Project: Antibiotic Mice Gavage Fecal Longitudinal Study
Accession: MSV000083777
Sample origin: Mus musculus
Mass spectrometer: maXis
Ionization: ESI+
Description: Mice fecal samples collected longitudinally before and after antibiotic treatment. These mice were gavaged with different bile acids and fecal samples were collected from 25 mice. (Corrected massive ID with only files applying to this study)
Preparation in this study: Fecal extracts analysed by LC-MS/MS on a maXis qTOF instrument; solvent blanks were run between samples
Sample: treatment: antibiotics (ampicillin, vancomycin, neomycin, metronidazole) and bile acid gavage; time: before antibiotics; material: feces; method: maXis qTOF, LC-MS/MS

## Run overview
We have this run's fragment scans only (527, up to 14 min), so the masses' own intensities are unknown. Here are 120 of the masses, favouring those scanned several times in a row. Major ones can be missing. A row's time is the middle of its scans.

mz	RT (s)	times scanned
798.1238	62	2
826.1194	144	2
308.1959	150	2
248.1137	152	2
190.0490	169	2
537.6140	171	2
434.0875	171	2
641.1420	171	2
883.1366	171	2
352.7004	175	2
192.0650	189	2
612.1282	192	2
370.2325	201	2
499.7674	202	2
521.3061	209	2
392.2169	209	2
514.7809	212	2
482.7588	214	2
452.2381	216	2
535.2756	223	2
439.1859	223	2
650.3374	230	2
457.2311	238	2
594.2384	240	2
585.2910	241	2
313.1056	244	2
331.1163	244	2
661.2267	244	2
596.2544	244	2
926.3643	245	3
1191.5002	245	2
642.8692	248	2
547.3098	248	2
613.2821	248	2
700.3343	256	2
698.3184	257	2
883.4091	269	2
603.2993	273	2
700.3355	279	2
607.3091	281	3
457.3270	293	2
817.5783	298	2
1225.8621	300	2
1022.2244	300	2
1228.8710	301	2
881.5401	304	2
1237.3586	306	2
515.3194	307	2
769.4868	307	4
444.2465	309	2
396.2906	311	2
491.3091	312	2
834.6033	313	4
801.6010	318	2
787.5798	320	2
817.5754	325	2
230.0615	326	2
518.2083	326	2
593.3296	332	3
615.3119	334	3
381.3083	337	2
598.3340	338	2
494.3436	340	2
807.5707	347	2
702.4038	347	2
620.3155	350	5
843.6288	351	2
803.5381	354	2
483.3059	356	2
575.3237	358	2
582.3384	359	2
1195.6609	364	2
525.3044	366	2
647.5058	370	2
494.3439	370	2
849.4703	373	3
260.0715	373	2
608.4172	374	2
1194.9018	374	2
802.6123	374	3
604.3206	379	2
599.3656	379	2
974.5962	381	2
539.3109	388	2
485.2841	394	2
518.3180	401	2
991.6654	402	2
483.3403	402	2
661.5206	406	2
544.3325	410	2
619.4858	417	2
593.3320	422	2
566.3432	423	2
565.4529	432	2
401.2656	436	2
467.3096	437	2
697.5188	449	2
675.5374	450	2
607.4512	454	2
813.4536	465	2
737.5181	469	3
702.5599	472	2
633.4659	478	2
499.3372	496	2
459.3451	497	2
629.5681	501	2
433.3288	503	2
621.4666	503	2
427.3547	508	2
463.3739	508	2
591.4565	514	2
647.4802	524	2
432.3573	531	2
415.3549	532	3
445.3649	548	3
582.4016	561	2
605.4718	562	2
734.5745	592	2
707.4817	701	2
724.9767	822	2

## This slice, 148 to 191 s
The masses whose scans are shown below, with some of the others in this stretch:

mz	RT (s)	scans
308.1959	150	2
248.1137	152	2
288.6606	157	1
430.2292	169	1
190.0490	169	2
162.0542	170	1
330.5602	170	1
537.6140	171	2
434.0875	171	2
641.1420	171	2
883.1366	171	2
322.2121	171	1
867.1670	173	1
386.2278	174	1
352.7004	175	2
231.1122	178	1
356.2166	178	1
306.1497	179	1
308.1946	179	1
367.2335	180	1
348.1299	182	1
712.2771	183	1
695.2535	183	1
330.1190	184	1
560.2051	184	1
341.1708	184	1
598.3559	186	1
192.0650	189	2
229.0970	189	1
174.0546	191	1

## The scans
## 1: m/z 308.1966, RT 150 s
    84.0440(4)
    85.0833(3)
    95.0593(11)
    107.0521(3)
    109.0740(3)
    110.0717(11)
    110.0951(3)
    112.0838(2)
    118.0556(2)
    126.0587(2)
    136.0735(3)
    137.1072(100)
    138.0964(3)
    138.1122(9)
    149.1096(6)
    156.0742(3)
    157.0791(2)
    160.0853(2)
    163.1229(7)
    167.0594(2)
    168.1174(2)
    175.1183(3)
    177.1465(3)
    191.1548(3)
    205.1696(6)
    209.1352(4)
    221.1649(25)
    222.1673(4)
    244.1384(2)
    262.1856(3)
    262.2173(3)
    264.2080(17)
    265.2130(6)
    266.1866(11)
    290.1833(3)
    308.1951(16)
Likely formula C16H25N3O3 ([M+H]+, ion C16H26N3O3+). This scan alone may not settle the call. Confidence 0.83.
Peaks:
  95.0593 C5H7N2+
  110.0717 C5H8N3+
  137.1072 C8H13N2+
  163.1229 C10H15N2+
  205.1696 C13H21N2+
  221.1649 C13H21N2O+ (C3H5NO2 lost)
  264.2080 C15H26N3O+ (CO2 lost)
  266.1866 C14H24N3O2+ (C2H2O lost)
  308.1951 C16H26N3O3+ precursor

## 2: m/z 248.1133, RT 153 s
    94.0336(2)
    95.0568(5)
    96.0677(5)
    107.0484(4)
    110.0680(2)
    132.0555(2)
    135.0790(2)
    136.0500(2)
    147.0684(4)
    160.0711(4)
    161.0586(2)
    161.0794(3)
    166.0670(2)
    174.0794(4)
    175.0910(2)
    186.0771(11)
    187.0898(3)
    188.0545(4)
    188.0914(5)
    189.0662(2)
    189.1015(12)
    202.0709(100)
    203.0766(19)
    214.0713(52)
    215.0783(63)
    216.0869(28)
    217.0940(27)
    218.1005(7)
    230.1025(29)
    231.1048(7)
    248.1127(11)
Best ion formula, uncertain: C11H14N5O2+. Confidence 0.57.
Peaks:
  186.0771 C9H8N5+ (C2H6O2 lost)
  188.0914 C9H10N5+ (C2H4O2 lost)
  202.0709 C9H8N5O+ (C2H6O lost)
  214.0713 C10H8N5O+
  216.0869 C10H10N5O+ (CH4O lost)
  230.1025 C11H12N5O+ (H2O lost)
  248.1127 C11H14N5O2+ precursor
Ranked candidates for C11H13N5O2 [M+H]+:
  CC(CO)c1cn2c3nc[nH]c3c(=O)n(C)c2n1 (in silico) 0.15
  something else 0.85

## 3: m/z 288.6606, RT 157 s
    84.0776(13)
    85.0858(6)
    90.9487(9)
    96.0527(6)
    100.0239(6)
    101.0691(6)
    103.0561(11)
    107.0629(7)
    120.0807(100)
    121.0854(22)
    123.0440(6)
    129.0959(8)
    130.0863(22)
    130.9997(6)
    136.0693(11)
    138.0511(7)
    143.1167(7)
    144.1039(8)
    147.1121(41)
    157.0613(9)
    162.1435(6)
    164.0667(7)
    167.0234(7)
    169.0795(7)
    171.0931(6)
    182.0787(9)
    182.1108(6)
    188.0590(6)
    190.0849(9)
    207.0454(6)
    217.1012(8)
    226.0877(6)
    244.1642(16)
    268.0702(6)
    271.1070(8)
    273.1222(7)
Formula: undetermined. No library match.

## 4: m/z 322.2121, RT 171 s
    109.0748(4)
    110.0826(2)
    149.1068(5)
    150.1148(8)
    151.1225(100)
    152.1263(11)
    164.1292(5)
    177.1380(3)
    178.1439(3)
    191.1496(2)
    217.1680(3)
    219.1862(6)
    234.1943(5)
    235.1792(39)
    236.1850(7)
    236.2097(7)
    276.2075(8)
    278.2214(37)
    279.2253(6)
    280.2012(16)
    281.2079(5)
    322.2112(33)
Losses from the precursor: C2H2O to 280.2012. Tentative formulas, best first: C17H28N3O3+ 0.53. Top candidate: [M+H]+ of C17H27N3O3. If C17H28N3O3+: assigned product ions: 280.2012 C15H26N3O2+, 278.2214 C16H28N3O+, 276.2075 C16H26N3O+, 236.2097 C14H26N3+, 235.1792 C14H23N2O+, 234.1943 C14H24N3+, 219.1862 C14H23N2+, 164.1292 C7H18NO3+, 151.1225 C9H15N2+, 149.1068 C9H13N2+. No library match.

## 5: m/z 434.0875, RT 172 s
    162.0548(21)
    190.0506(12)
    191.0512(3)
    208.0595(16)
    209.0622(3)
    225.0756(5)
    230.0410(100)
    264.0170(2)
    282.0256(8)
Tentative formulas, best first: C20H20NO8S+ 0.44. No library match.

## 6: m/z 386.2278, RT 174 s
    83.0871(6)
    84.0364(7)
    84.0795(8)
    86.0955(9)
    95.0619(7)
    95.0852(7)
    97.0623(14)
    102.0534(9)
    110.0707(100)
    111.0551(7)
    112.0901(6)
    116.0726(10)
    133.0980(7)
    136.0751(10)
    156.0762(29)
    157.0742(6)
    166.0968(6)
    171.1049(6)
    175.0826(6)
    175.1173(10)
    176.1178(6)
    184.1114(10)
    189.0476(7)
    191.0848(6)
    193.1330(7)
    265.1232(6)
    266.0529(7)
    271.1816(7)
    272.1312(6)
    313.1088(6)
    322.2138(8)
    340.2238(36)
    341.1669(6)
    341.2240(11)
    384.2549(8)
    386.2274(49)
Best ion formula, uncertain: C18H32N3O6+. Confidence 0.86. Likely class: Carboxylic acids and derivatives. This scan alone may not settle the call.
Peaks:
  84.0795 C5H10N+
  86.0955 C5H12N+
  95.0852 C7H11+
  102.0534 C4H8NO2+
  110.0707 C5H8N3+
  111.0551 C5H7N2O+
  133.0980 C5H13N2O2+
  136.0751 C8H10NO+
  156.0762 C6H10N3O2+
  166.0968 C8H12N3O+
  176.1178 C10H14N3+
  184.1114 C13H14N+
  191.0848 C15H11+
  193.1330 C11H17N2O+
  271.1816 C17H23N2O+
  322.2138 C17H28N3O3+ (CH2O2 + H2O lost)
  340.2238 C17H30N3O4+ (CH2O2 lost)
  386.2274 C18H32N3O6+ precursor

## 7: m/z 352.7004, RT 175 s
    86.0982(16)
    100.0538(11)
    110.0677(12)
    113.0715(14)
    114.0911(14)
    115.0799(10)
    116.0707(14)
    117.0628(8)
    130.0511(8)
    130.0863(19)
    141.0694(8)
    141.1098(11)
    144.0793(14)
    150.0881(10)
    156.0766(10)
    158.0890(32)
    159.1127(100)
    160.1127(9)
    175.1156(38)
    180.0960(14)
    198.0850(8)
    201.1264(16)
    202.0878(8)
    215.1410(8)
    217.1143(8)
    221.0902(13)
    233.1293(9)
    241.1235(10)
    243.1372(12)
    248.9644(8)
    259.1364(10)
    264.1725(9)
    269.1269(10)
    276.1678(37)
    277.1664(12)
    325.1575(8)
By mass alone: 141.0694 C11H9+, 116.0707 C5H10NO2+, 113.0715 C5H9N2O+. Formula: undetermined. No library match.

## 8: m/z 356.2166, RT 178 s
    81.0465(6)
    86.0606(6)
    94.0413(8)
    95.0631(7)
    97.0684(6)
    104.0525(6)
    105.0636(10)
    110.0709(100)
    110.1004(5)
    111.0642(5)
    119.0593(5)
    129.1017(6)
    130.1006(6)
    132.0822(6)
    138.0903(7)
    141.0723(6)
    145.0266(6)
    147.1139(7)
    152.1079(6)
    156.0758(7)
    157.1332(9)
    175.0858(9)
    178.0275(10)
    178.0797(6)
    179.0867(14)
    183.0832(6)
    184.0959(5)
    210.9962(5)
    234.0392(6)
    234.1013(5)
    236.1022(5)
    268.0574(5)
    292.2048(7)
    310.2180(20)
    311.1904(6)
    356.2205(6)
Likely formula C17H29N3O5 ([M+H]+, ion C17H30N3O5+). This scan alone may not settle the call. Confidence 0.75.
Peaks:
  86.0606 C4H8NO+
  110.0709 C5H8N3+
  119.0593 C7H7N2+
  129.1017 C6H13N2O+
  138.0903 C8H12NO+
  147.1139 C6H15N2O2+
  152.1079 C9H14NO+
  156.0758 C6H10N3O2+
  157.1332 C8H17N2O+
  175.0858 C10H11N2O+
  179.0867 C14H11+
  184.0959 C9H14NO3+
  356.2205 C17H30N3O5+ precursor
Ranked candidates for C17H29N3O5 [M+H]+:
  N(alpha)-acetyl-N(tele)-(1,4-dihydroxynonan-3-yl)-histidine, CCCCCC(O)C(CCO)n1cnc(CC(NC(C)=O)C(=O)O)c1 0.16
  something else 0.84

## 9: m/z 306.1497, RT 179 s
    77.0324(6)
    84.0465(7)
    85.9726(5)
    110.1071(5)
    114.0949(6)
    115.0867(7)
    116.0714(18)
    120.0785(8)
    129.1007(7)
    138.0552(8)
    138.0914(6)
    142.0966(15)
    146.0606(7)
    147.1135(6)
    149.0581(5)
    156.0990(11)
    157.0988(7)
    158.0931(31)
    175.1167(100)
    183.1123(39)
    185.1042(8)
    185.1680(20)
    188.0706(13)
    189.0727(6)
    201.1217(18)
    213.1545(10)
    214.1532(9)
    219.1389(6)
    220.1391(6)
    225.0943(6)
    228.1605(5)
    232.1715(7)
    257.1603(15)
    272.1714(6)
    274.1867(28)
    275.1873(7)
By mass alone: 116.0714 C5H10NO2+, 115.0867 C5H11N2O+. Formula: undetermined. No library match.

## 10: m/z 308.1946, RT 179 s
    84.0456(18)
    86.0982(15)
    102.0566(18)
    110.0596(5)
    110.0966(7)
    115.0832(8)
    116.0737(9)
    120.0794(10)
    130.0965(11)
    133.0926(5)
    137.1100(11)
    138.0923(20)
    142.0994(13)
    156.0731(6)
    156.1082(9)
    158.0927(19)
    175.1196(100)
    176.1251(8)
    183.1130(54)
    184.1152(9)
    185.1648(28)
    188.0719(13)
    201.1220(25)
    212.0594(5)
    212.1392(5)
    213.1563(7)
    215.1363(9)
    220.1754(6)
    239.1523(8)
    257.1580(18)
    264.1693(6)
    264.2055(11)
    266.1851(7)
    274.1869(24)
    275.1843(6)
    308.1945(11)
Best ion formula, uncertain: C16H26N3O3+. The call may need more than this one scan. Confidence 0.54.
Peaks:
  84.0456 C4H6NO+
  110.0596 C6H8NO+
  110.0966 C7H12N+
  120.0794 C8H10N+
  130.0965 C5H12N3O+
  138.0923 C8H12NO+
  158.0927 C6H12N3O2+
  183.1130 C9H15N2O2+
  185.1648 C10H21N2O+
  201.1220 C9H17N2O3+
  212.1392 C10H18N3O2+ (C6H8O lost)
  264.1693 C14H22N3O2+ (C2H4O lost)
  264.2055 C15H26N3O+ (CO2 lost)
  266.1851 C14H24N3O2+ (C2H2O lost)
  308.1945 C16H26N3O3+ precursor

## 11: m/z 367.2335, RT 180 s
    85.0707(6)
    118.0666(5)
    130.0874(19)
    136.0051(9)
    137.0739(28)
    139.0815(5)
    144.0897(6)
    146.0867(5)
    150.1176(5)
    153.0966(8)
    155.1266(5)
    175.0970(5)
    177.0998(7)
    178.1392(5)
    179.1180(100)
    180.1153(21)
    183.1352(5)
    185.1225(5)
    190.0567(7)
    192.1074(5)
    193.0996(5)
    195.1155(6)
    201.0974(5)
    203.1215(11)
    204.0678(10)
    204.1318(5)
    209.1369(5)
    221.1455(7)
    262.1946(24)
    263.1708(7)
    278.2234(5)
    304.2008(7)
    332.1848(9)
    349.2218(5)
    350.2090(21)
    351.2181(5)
Best ion formula, uncertain: C18H31N4O4+. This scan alone may not settle the call. Confidence 0.77.
Peaks:
  130.0874 C6H12NO2+
  179.1180 C10H15N2O+
  193.0996 C15H13+
  195.1155 C15H15+
  201.0974 C7H13N4O3+
  263.1708 C10H23N4O4+
  278.2234 C16H28N3O+ (C2H3NO3 lost)
  304.2008 C17H26N3O2+ (CH5NO2 lost)
  349.2218 C18H29N4O3+ (H2O lost)
  350.2090 C18H28N3O4+ (NH3 lost)

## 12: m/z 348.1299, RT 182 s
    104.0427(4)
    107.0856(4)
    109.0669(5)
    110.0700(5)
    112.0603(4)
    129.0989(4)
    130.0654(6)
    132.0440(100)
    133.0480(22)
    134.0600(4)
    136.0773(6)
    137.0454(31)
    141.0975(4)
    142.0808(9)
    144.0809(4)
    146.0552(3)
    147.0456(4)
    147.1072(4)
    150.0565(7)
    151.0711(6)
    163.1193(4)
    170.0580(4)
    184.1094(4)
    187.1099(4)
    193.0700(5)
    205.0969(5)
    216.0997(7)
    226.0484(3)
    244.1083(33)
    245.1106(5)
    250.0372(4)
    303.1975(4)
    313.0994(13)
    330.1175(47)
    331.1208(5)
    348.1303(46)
Best ion formula, uncertain: C15H18N5O5+. This ion alone may not settle the call. Confidence 0.71.
Peaks:
  107.0856 C8H11+
  110.0700 C5H8N3+
  130.0654 C9H8N+
  132.0440 C8H6NO+
  151.0711 C4H11N2O4+
  193.0700 C8H9N4O2+
  205.0969 C11H13N2O2+
  244.1083 C13H14N3O2+
  330.1175 C15H16N5O4+ (H2O lost)
  348.1303 C15H18N5O5+ precursor

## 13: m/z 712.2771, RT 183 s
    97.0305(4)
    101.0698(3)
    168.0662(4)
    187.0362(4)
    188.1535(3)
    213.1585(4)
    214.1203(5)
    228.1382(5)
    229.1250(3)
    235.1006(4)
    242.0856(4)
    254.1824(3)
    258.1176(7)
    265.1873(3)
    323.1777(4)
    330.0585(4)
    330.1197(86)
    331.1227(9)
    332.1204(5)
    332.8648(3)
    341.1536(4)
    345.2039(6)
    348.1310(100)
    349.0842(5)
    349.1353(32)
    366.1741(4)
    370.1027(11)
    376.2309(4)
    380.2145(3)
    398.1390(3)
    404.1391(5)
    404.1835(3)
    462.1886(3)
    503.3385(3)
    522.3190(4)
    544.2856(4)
Tentative formulas, best first: C33H46NO16+ 0.35. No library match.

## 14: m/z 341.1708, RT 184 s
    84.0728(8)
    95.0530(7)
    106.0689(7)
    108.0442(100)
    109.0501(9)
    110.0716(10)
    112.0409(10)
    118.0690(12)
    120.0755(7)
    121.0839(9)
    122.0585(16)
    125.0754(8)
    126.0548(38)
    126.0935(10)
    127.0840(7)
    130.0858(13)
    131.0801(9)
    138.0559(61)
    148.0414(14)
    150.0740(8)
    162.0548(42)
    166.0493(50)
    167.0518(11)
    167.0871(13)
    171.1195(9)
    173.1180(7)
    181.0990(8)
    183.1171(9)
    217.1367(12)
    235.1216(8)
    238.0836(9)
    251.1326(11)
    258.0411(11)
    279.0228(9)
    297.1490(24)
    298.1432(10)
By mass alone: 138.0559 C7H8NO2+, 131.0801 C5H11N2O2+. Formula: undetermined. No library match.

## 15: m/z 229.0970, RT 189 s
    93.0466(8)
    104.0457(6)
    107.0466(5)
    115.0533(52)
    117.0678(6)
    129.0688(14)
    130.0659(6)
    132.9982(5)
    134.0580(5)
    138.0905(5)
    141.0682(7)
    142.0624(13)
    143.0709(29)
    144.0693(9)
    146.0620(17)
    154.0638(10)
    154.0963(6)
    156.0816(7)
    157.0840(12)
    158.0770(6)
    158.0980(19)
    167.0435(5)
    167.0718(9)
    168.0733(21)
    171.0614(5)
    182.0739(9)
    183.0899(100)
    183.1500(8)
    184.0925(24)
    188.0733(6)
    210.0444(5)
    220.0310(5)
Composition C13H13N2O2+; not identified further. This scan alone may not settle the call. Confidence 0.97.
Peaks:
  115.0533 C9H7+
  129.0688 C10H9+
  130.0659 C9H8N+ (C4H5NO2 lost)
  154.0638 C11H8N+ (C2H5NO2 lost)
  156.0816 C11H10N+ (C2H3NO2 lost)
  183.0899 C12H11N2+ (CH2O2 lost)

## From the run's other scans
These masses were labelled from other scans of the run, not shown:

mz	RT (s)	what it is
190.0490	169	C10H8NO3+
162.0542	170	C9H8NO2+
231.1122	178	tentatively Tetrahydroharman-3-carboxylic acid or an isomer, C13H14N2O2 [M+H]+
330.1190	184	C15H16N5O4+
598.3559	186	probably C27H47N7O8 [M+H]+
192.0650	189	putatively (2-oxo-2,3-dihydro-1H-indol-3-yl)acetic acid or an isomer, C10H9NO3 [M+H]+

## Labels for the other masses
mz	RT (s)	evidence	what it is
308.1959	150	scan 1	probably C16H25N3O3 [M+H]+
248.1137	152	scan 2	tentatively C11H14N5O2+
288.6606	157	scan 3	unknown
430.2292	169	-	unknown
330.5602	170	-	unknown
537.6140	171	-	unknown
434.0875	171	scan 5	unknown
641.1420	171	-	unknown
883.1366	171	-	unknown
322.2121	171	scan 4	unknown
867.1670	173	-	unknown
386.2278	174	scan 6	tentatively C18H32N3O6+
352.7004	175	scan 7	unknown
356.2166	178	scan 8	probably C17H29N3O5 [M+H]+
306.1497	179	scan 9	unknown
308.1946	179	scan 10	tentatively C16H26N3O3+
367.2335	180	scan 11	tentatively C18H31N4O4+
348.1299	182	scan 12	tentatively C15H18N5O5+
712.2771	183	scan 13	unknown
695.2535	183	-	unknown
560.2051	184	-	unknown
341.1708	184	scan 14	unknown
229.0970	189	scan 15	probably C13H13N2O2+
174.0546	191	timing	probably [M+H-H2O]+ of the molecule that gives 192.0650 (putatively (2-oxo-2,3-dihydro-1H-indol-3-yl)acetic acid or an isomer)

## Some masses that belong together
- At 189 s, 2 masses probably come from one molecule, putatively (2-oxo-2,3-dihydro-1H-indol-3-yl)acetic acid or an isomer (C10H9NO3): 192.0650 [M+H]+ and 174.0546 [M+H-H2O]+.